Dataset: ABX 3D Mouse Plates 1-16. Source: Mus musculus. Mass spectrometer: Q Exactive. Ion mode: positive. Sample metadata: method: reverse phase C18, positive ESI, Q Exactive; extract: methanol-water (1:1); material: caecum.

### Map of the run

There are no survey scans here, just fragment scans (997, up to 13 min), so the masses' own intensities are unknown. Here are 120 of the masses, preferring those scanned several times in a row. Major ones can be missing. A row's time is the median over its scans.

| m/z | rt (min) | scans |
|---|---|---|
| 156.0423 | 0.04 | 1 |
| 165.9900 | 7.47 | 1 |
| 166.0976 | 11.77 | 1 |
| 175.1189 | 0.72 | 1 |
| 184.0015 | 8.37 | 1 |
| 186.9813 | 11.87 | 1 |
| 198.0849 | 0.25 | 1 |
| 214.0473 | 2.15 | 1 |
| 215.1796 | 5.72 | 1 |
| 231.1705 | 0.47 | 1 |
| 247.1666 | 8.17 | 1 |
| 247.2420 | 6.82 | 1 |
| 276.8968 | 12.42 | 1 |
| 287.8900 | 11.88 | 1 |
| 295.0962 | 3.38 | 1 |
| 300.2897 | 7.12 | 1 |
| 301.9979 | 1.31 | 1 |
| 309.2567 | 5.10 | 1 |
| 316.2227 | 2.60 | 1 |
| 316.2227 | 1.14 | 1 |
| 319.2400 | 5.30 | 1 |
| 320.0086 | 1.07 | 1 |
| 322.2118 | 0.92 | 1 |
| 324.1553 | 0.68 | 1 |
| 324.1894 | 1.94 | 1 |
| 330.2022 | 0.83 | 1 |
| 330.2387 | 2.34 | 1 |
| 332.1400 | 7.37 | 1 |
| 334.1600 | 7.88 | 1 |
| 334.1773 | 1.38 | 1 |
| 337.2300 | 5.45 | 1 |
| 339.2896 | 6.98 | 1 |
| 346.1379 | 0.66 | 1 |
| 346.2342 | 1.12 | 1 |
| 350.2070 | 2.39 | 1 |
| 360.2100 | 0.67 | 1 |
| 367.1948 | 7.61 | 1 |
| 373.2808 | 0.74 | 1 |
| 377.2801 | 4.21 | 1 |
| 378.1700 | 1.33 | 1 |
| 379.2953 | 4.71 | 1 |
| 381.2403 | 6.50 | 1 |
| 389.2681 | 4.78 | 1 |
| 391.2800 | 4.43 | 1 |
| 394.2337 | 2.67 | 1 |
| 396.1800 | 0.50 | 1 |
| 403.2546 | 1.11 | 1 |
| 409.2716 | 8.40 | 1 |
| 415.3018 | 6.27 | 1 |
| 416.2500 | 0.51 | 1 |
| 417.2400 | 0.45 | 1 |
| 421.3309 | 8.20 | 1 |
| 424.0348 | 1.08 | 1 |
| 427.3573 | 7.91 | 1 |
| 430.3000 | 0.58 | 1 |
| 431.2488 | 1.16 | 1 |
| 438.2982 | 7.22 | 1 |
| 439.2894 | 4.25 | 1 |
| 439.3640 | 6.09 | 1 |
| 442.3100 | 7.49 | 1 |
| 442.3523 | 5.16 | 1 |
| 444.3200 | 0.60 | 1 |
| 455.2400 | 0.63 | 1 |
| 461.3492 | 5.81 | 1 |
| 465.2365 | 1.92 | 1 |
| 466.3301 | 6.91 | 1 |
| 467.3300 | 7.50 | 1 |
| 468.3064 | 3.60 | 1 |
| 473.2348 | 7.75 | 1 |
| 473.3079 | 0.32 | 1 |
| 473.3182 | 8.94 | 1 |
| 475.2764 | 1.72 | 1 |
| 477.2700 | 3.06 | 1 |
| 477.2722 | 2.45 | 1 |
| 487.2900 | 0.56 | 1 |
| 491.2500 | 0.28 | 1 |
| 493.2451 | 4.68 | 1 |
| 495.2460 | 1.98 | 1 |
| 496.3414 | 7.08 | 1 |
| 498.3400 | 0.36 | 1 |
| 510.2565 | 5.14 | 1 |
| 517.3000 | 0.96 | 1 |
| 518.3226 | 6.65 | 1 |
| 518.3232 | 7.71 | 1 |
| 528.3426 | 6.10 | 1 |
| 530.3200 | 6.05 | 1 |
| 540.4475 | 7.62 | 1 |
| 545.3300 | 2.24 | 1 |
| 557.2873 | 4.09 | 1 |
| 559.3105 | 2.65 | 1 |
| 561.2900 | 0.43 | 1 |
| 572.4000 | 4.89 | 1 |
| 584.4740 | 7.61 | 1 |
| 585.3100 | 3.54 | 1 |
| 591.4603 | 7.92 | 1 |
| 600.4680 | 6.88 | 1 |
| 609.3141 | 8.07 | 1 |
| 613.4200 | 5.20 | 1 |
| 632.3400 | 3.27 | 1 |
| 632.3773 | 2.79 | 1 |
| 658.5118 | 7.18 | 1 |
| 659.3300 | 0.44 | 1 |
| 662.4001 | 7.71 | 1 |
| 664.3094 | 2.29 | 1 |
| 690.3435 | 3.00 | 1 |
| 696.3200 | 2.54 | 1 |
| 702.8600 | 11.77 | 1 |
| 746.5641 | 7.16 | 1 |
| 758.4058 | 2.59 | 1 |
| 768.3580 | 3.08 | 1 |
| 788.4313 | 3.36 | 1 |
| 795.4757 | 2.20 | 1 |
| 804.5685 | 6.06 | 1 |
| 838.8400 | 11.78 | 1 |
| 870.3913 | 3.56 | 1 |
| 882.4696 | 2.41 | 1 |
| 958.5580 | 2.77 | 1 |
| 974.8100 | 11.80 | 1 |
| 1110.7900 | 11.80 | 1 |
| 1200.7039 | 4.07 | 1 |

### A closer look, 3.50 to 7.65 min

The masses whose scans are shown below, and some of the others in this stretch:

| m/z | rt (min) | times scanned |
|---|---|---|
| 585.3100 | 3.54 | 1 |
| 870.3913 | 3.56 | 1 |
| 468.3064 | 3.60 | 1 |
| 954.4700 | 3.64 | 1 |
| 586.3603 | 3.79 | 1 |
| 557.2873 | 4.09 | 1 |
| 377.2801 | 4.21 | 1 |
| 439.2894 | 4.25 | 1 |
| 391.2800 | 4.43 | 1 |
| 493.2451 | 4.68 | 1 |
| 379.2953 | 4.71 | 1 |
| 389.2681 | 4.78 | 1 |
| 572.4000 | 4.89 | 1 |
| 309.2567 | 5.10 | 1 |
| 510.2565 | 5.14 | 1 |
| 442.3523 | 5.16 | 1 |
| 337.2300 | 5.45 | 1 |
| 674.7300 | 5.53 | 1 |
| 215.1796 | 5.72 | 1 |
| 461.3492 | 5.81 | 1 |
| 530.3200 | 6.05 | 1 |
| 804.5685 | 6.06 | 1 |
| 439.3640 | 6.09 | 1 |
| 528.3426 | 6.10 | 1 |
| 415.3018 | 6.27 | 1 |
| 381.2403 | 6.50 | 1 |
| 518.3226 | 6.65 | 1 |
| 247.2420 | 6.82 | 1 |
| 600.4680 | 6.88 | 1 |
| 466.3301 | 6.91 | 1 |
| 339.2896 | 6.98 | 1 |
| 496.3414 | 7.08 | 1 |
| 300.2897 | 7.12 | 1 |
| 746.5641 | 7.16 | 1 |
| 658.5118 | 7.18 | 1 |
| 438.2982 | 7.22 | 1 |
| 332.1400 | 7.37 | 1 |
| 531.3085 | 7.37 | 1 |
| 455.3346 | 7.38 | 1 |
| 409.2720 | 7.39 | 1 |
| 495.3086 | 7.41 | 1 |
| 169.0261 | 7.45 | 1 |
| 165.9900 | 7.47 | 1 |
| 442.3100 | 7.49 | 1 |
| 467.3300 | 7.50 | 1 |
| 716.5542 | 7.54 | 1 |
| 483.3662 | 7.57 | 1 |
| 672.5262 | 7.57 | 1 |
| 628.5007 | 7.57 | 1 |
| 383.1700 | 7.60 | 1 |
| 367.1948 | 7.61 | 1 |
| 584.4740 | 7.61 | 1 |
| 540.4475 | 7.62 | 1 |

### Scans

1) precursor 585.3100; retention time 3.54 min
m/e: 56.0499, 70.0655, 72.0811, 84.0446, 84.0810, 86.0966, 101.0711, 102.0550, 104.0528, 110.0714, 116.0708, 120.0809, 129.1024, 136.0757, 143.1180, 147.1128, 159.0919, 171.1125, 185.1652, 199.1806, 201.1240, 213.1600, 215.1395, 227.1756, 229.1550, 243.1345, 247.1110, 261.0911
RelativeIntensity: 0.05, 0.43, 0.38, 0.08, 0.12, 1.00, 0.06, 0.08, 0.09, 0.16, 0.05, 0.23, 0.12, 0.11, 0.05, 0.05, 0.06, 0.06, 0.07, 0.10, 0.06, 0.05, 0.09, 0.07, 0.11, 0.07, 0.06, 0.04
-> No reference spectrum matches. No formula scored well. Fragments with one fitting formula: 159.0919 C10H11N2+, 136.0757 C8H10NO+, 120.0809 C8H10N+, 116.0708 C5H10NO2+, 110.0714 C5H8N3+, 102.0550 C4H8NO2+, 101.0711 C4H9N2O+, 86.0966 C5H12N+, 84.0810 C5H10N+, 84.0446 C4H6NO+, 72.0811 C4H10N+, 70.0655 C4H8N+, 56.0499 C3H6N+. Possible markers: 120.0809 (phenylalanine immonium), 110.0714 (histidine immonium), 86.0966 (leucine or isoleucine immonium).

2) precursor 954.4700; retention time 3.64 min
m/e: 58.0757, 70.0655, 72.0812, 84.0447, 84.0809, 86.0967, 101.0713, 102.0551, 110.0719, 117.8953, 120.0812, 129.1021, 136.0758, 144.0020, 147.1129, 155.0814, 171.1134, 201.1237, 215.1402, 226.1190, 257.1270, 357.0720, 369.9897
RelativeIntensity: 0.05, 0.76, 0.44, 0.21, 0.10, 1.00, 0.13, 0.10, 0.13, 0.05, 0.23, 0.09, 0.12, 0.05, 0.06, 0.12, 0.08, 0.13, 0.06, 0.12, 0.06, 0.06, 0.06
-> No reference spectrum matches. No formula scored well. Fragments with one fitting formula: 171.1134 C8H15N2O2+, 147.1129 C6H15N2O2+, 136.0758 C8H10NO+, 120.0812 C8H10N+, 102.0551 C4H8NO2+, 101.0713 C4H9N2O+, 86.0967 C5H12N+, 84.0809 C5H10N+, 84.0447 C4H6NO+, 72.0812 C4H10N+, 70.0655 C4H8N+. Possible markers: 120.0812 (phenylalanine immonium), 86.0967 (leucine or isoleucine immonium), 84.0447 (glutamate or glutamine fragment).

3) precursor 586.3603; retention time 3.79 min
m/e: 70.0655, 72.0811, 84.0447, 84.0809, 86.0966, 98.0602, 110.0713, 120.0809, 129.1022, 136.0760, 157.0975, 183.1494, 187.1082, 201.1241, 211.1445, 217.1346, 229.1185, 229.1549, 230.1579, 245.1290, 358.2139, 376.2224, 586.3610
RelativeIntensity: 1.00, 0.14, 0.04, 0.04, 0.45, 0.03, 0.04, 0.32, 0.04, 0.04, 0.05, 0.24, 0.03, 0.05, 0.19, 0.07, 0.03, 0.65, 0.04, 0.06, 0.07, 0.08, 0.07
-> Likely formula C31H47N5O6 ([M+H]+, ion C31H48N5O6+).
Assigned peaks:
m/z 70.0655 C4H8N+
m/z 72.0811 C4H10N+
m/z 84.0447 C4H6NO+
m/z 86.0966 C5H12N+
m/z 110.0713 C5H8N3+
m/z 120.0809 C8H10N+
m/z 157.0975 C7H13N2O2+
m/z 183.1494 C10H19N2O+
m/z 201.1241 C9H17N2O3+
m/z 211.1445 C11H19N2O2+
m/z 217.1346 C13H17N2O+
m/z 229.1549 C11H21N2O3+
m/z 245.1290 C14H17N2O2+
m/z 358.2139 C20H28N3O3+
m/z 376.2224 C20H30N3O4+
m/z 586.3610 C31H48N5O6+ precursor

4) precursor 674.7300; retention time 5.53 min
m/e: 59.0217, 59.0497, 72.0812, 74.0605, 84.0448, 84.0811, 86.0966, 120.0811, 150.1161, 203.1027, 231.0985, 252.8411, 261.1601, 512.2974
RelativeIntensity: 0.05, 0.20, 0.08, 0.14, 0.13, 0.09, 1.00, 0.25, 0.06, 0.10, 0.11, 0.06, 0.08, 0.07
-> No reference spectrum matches. No formula scored well. Fragments with one fitting formula: 120.0811 C8H10N+, 86.0966 C5H12N+, 84.0811 C5H10N+, 84.0448 C4H6NO+, 74.0605 C3H8NO+, 72.0812 C4H10N+, 59.0497 C3H7O+. Possible markers: 120.0811 (phenylalanine immonium), 86.0966 (leucine or isoleucine immonium).

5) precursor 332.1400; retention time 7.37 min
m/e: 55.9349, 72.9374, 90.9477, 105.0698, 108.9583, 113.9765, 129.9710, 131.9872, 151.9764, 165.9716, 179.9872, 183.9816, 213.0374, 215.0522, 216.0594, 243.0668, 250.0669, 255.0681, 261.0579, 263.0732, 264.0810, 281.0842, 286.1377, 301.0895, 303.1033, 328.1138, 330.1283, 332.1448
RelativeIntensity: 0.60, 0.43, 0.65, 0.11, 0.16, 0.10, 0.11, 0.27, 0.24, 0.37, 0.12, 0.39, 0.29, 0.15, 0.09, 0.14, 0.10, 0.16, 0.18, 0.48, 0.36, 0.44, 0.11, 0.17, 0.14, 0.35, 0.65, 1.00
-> Reads as iron adduct ion (FeC16H29O2Na+).

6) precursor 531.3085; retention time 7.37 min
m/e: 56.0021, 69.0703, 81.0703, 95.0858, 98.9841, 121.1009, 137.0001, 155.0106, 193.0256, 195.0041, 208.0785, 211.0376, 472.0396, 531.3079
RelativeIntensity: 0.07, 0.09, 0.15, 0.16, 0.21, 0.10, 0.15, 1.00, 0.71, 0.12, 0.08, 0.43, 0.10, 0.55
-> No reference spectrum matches. No formula scored well. Fragments with one fitting formula: 121.1009 C9H13+, 95.0858 C7H11+, 81.0703 C6H9+, 69.0703 C5H9+.

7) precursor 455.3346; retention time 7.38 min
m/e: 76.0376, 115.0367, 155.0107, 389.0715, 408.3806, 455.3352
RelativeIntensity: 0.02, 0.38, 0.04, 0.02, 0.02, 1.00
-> Best ion formula, uncertain: C24H48NaO6+.
Assigned peaks:
m/z 115.0367 C3H8NaO3+
m/z 455.3352 C24H48NaO6+ precursor

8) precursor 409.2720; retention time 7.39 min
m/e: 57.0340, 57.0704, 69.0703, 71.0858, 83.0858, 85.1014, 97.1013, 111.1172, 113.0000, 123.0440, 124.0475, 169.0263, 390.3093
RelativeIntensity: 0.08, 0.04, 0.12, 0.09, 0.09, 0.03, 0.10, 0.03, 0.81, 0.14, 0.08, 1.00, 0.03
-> Likely formula C20H41O6P ([M+H]+, ion C20H42O6P+).
Chance of each structure for C20H41O6P [M+H]+:
CCCCCCCCCCCCCCCC1OCC(COP(=O)(O)OC)O1 (in silico) 19%
other 81%
Assigned peaks:
m/z 57.0340 C3H5O+
m/z 57.0704 C4H9+
m/z 69.0703 C5H9+
m/z 71.0858 C5H11+
m/z 83.0858 C6H11+
m/z 97.1013 C7H13+
m/z 113.0000 CH6O4P+
m/z 123.0440 C7H7O2+
m/z 169.0263 C4H10O5P+

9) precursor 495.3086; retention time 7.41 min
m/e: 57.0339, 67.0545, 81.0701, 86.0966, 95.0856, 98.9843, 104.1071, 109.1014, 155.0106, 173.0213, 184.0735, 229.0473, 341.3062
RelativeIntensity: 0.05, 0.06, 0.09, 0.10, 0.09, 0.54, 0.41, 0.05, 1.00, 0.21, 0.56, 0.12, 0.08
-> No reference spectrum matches. No formula scored well. Fragments with one fitting formula: 104.1071 C5H14NO+, 95.0856 C7H11+, 86.0966 C5H12N+, 81.0701 C6H9+, 67.0545 C5H7+. Possible markers: 104.1071 (choline).

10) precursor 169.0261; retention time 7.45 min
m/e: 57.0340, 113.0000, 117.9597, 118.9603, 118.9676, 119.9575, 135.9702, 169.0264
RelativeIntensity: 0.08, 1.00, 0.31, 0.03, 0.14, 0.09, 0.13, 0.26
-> Likely formula C4H9O5P ([M+H]+, ion C4H10O5P+). A better scan would help confirm this.
Chance of each structure for C4H9O5P [M+H]+:
methyl oxiran-2-ylmethyl hydrogen phosphate, COP(=O)(O)OCC1CO1 12%
COP1(=O)OCC(O)CO1 3%
other 85%
Assigned peaks:
m/z 57.0340 C3H5O+ (loss of CH5O4P)
m/z 113.0000 CH6O4P+ (loss of C3H4O)
m/z 169.0264 C4H10O5P+ precursor

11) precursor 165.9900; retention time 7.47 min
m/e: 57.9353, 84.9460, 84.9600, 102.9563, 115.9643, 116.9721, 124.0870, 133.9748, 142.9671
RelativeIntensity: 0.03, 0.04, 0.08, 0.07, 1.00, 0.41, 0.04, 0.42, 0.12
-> Likely inorganic or metal-containing ion.

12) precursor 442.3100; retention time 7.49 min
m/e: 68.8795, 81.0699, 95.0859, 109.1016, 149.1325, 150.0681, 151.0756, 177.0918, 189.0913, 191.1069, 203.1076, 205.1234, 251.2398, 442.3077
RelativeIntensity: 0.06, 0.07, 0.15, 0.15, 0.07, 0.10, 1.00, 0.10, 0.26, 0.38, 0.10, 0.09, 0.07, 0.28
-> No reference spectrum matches. Formula candidates: C23H44N3O3S+, score 0.36. Fragments with one fitting formula: 149.1325 C11H17+, 109.1016 C8H13+, 95.0859 C7H11+, 81.0699 C6H9+.

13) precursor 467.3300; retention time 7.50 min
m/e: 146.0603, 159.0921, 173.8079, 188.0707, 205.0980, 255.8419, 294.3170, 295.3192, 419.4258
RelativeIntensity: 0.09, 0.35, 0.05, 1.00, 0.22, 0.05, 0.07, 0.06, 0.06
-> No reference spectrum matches. Formula candidates: C26H47N2O3S+, score 0.66. The first would be C26H46N2O3S as [M+H]+. If C26H47N2O3S+: peaks explained: 294.3170 C20H40N+, 205.0980 C11H13N2O2+, 188.0707 C11H10NO2+, 159.0921 C10H11N2+, 146.0603 C9H8NO+.

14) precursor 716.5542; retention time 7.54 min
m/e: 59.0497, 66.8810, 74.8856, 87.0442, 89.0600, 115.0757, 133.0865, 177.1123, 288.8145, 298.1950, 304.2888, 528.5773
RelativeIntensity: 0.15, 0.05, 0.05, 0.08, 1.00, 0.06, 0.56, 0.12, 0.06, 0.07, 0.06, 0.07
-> Likely formula C36H74O12 ([M+NH4]+, ion C36H78NO12+). Likely class: Organooxygen compounds.
Chance of each structure for C36H74O12 [M+NH4]+:
CCCCCCCCCCCCCCOCCOCCOCCOCCOCCOCCOCCOCCOCCOCCOCCO 46%
other 54%
Assigned peaks:
m/z 59.0497 C3H7O+
m/z 87.0442 C4H7O2+
m/z 89.0600 C4H9O2+
m/z 115.0757 C6H11O2+
m/z 133.0865 C6H13O3+
m/z 177.1123 C8H17O4+

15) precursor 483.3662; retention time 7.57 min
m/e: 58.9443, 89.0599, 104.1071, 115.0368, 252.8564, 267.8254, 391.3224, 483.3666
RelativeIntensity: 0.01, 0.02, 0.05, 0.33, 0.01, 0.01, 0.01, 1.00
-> Likely formula C26H52O6 ([M+Na]+, ion C26H52NaO6+). A better scan would help confirm this.
Assigned peaks:
m/z 115.0368 C3H8NaO3+
m/z 483.3666 C26H52NaO6+ precursor

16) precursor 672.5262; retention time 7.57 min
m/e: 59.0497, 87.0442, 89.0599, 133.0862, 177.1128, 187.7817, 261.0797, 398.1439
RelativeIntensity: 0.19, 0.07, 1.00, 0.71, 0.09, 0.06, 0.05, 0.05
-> [M+NH4]+ of C34H70O11; a weak lead is CCCCCCCCCCCCCCOCCOCCOCCOCCOCCOCCOCCOCCOCCOCCO or something close to it. Likely class: Organooxygen compounds.
Assigned peaks:
m/z 59.0497 C3H7O+
m/z 87.0442 C4H7O2+
m/z 89.0599 C4H9O2+
m/z 133.0862 C6H13O3+
m/z 177.1128 C8H17O4+

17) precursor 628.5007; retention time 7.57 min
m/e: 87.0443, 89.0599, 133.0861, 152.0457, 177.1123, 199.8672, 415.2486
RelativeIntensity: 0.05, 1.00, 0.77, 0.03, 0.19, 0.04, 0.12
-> [M+NH4]+ of C32H66O10; a weak lead is CCCCCCCCCCCCCCOCCOCCOCCOCCOCCOCCOCCOCCOCCO or something close to it.
Assigned peaks:
m/z 87.0443 C4H7O2+
m/z 89.0599 C4H9O2+
m/z 133.0861 C6H13O3+
m/z 177.1123 C8H17O4+

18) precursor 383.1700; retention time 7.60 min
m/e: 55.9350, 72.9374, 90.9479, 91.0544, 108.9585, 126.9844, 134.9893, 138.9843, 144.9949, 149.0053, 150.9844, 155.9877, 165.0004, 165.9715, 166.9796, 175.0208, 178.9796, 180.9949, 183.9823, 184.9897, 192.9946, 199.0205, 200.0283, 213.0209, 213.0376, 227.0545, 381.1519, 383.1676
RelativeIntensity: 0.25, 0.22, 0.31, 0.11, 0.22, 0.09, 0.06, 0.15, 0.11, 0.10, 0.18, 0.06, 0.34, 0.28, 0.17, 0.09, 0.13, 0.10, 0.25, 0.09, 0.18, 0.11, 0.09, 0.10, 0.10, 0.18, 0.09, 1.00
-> Reads as iron adduct ion (FeC13H33N3O6+). A better scan would help confirm this.

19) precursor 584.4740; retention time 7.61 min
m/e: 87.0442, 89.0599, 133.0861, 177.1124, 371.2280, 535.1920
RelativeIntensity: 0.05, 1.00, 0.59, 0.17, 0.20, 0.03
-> [M+NH4]+ of C30H62O9; a weak lead is CCCCCCCCCCCCCCOCCOCCOCCOCCOCCOCCOCCOCCO or something close to it.
Assigned peaks:
m/z 87.0442 C4H7O2+
m/z 89.0599 C4H9O2+
m/z 133.0861 C6H13O3+
m/z 177.1124 C8H17O4+
m/z 371.2280 C16H35O9+

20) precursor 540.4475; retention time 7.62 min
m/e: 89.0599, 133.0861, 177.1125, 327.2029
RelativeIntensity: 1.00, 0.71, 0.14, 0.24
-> [M+NH4]+ of C28H58O8; a weak lead is CCCCCCCCCCCCCCOCCOCCOCCOCCOCCOCCOCCO or something close to it. Likely class: Organooxygen compounds.
Assigned peaks:
m/z 327.2029 C14H31O8+

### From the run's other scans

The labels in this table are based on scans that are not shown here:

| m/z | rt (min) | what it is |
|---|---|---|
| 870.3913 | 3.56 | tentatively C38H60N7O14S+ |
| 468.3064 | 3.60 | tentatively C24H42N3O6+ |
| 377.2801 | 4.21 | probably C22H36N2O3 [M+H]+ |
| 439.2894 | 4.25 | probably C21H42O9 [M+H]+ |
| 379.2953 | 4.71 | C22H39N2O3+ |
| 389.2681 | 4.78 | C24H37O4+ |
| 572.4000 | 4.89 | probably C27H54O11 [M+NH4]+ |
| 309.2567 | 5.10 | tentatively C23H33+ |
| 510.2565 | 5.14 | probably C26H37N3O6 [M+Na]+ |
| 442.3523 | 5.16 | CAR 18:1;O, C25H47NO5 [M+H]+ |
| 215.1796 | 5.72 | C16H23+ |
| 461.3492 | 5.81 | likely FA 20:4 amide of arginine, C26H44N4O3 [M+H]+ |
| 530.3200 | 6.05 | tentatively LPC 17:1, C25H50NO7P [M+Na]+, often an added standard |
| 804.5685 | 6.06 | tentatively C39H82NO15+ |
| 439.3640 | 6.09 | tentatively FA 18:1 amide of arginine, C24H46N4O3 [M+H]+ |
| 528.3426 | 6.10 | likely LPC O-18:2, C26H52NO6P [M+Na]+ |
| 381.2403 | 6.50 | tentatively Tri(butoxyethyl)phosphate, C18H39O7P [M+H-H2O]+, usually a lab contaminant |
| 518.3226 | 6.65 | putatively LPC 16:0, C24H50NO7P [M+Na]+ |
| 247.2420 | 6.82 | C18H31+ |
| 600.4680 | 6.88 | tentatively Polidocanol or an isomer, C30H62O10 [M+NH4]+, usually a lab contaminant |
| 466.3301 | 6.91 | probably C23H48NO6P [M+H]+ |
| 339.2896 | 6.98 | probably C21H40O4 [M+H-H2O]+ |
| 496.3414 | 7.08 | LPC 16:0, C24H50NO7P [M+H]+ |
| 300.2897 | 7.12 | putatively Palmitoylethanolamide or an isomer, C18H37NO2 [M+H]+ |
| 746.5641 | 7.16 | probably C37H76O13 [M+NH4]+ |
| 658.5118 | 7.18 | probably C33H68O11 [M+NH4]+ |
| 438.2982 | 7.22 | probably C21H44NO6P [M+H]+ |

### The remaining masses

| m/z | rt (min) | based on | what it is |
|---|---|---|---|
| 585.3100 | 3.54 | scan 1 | unlabelled |
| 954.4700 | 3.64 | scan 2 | unlabelled |
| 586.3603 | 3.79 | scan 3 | probably C31H47N5O6 [M+H]+ |
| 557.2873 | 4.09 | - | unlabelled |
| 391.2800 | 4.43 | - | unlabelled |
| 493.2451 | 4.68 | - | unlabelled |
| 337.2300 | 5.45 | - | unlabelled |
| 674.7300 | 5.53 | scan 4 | unlabelled |
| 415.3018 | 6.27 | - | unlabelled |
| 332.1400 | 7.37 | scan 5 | probably an iron adduct ion |
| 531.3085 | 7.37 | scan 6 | unlabelled |
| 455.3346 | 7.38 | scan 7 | tentatively C24H48NaO6+ |
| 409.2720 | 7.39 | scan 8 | probably C20H41O6P [M+H]+ |
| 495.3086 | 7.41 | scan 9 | unlabelled |
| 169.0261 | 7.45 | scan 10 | probably C4H9O5P [M+H]+ |
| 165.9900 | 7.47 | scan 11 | probably an inorganic or metal-containing ion |
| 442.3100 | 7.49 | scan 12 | unlabelled |
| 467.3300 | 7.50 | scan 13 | unlabelled |
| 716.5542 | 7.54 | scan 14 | probably C36H74O12 [M+NH4]+, in a PEG-type series, so probably a contaminant |
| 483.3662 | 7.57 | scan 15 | probably C26H52O6 [M+Na]+ |
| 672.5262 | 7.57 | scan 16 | tentatively CCCCCCCCCCCCCCOCCOCCOCCOCCOCCOCCOCCOCCOCCOCCO or an isomer, C34H70O11 [M+NH4]+, usually a lab contaminant |
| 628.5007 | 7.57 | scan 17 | tentatively CCCCCCCCCCCCCCOCCOCCOCCOCCOCCOCCOCCOCCOCCO or an isomer, C32H66O10 [M+NH4]+, usually a lab contaminant |
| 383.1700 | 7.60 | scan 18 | probably an iron adduct ion |
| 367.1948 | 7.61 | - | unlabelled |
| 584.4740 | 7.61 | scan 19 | tentatively CCCCCCCCCCCCCCOCCOCCOCCOCCOCCOCCOCCOCCO or an isomer, C30H62O9 [M+NH4]+, usually a lab contaminant |
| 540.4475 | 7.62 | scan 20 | tentatively CCCCCCCCCCCCCCOCCOCCOCCOCCOCCOCCOCCO or an isomer, C28H58O8 [M+NH4]+, usually a lab contaminant |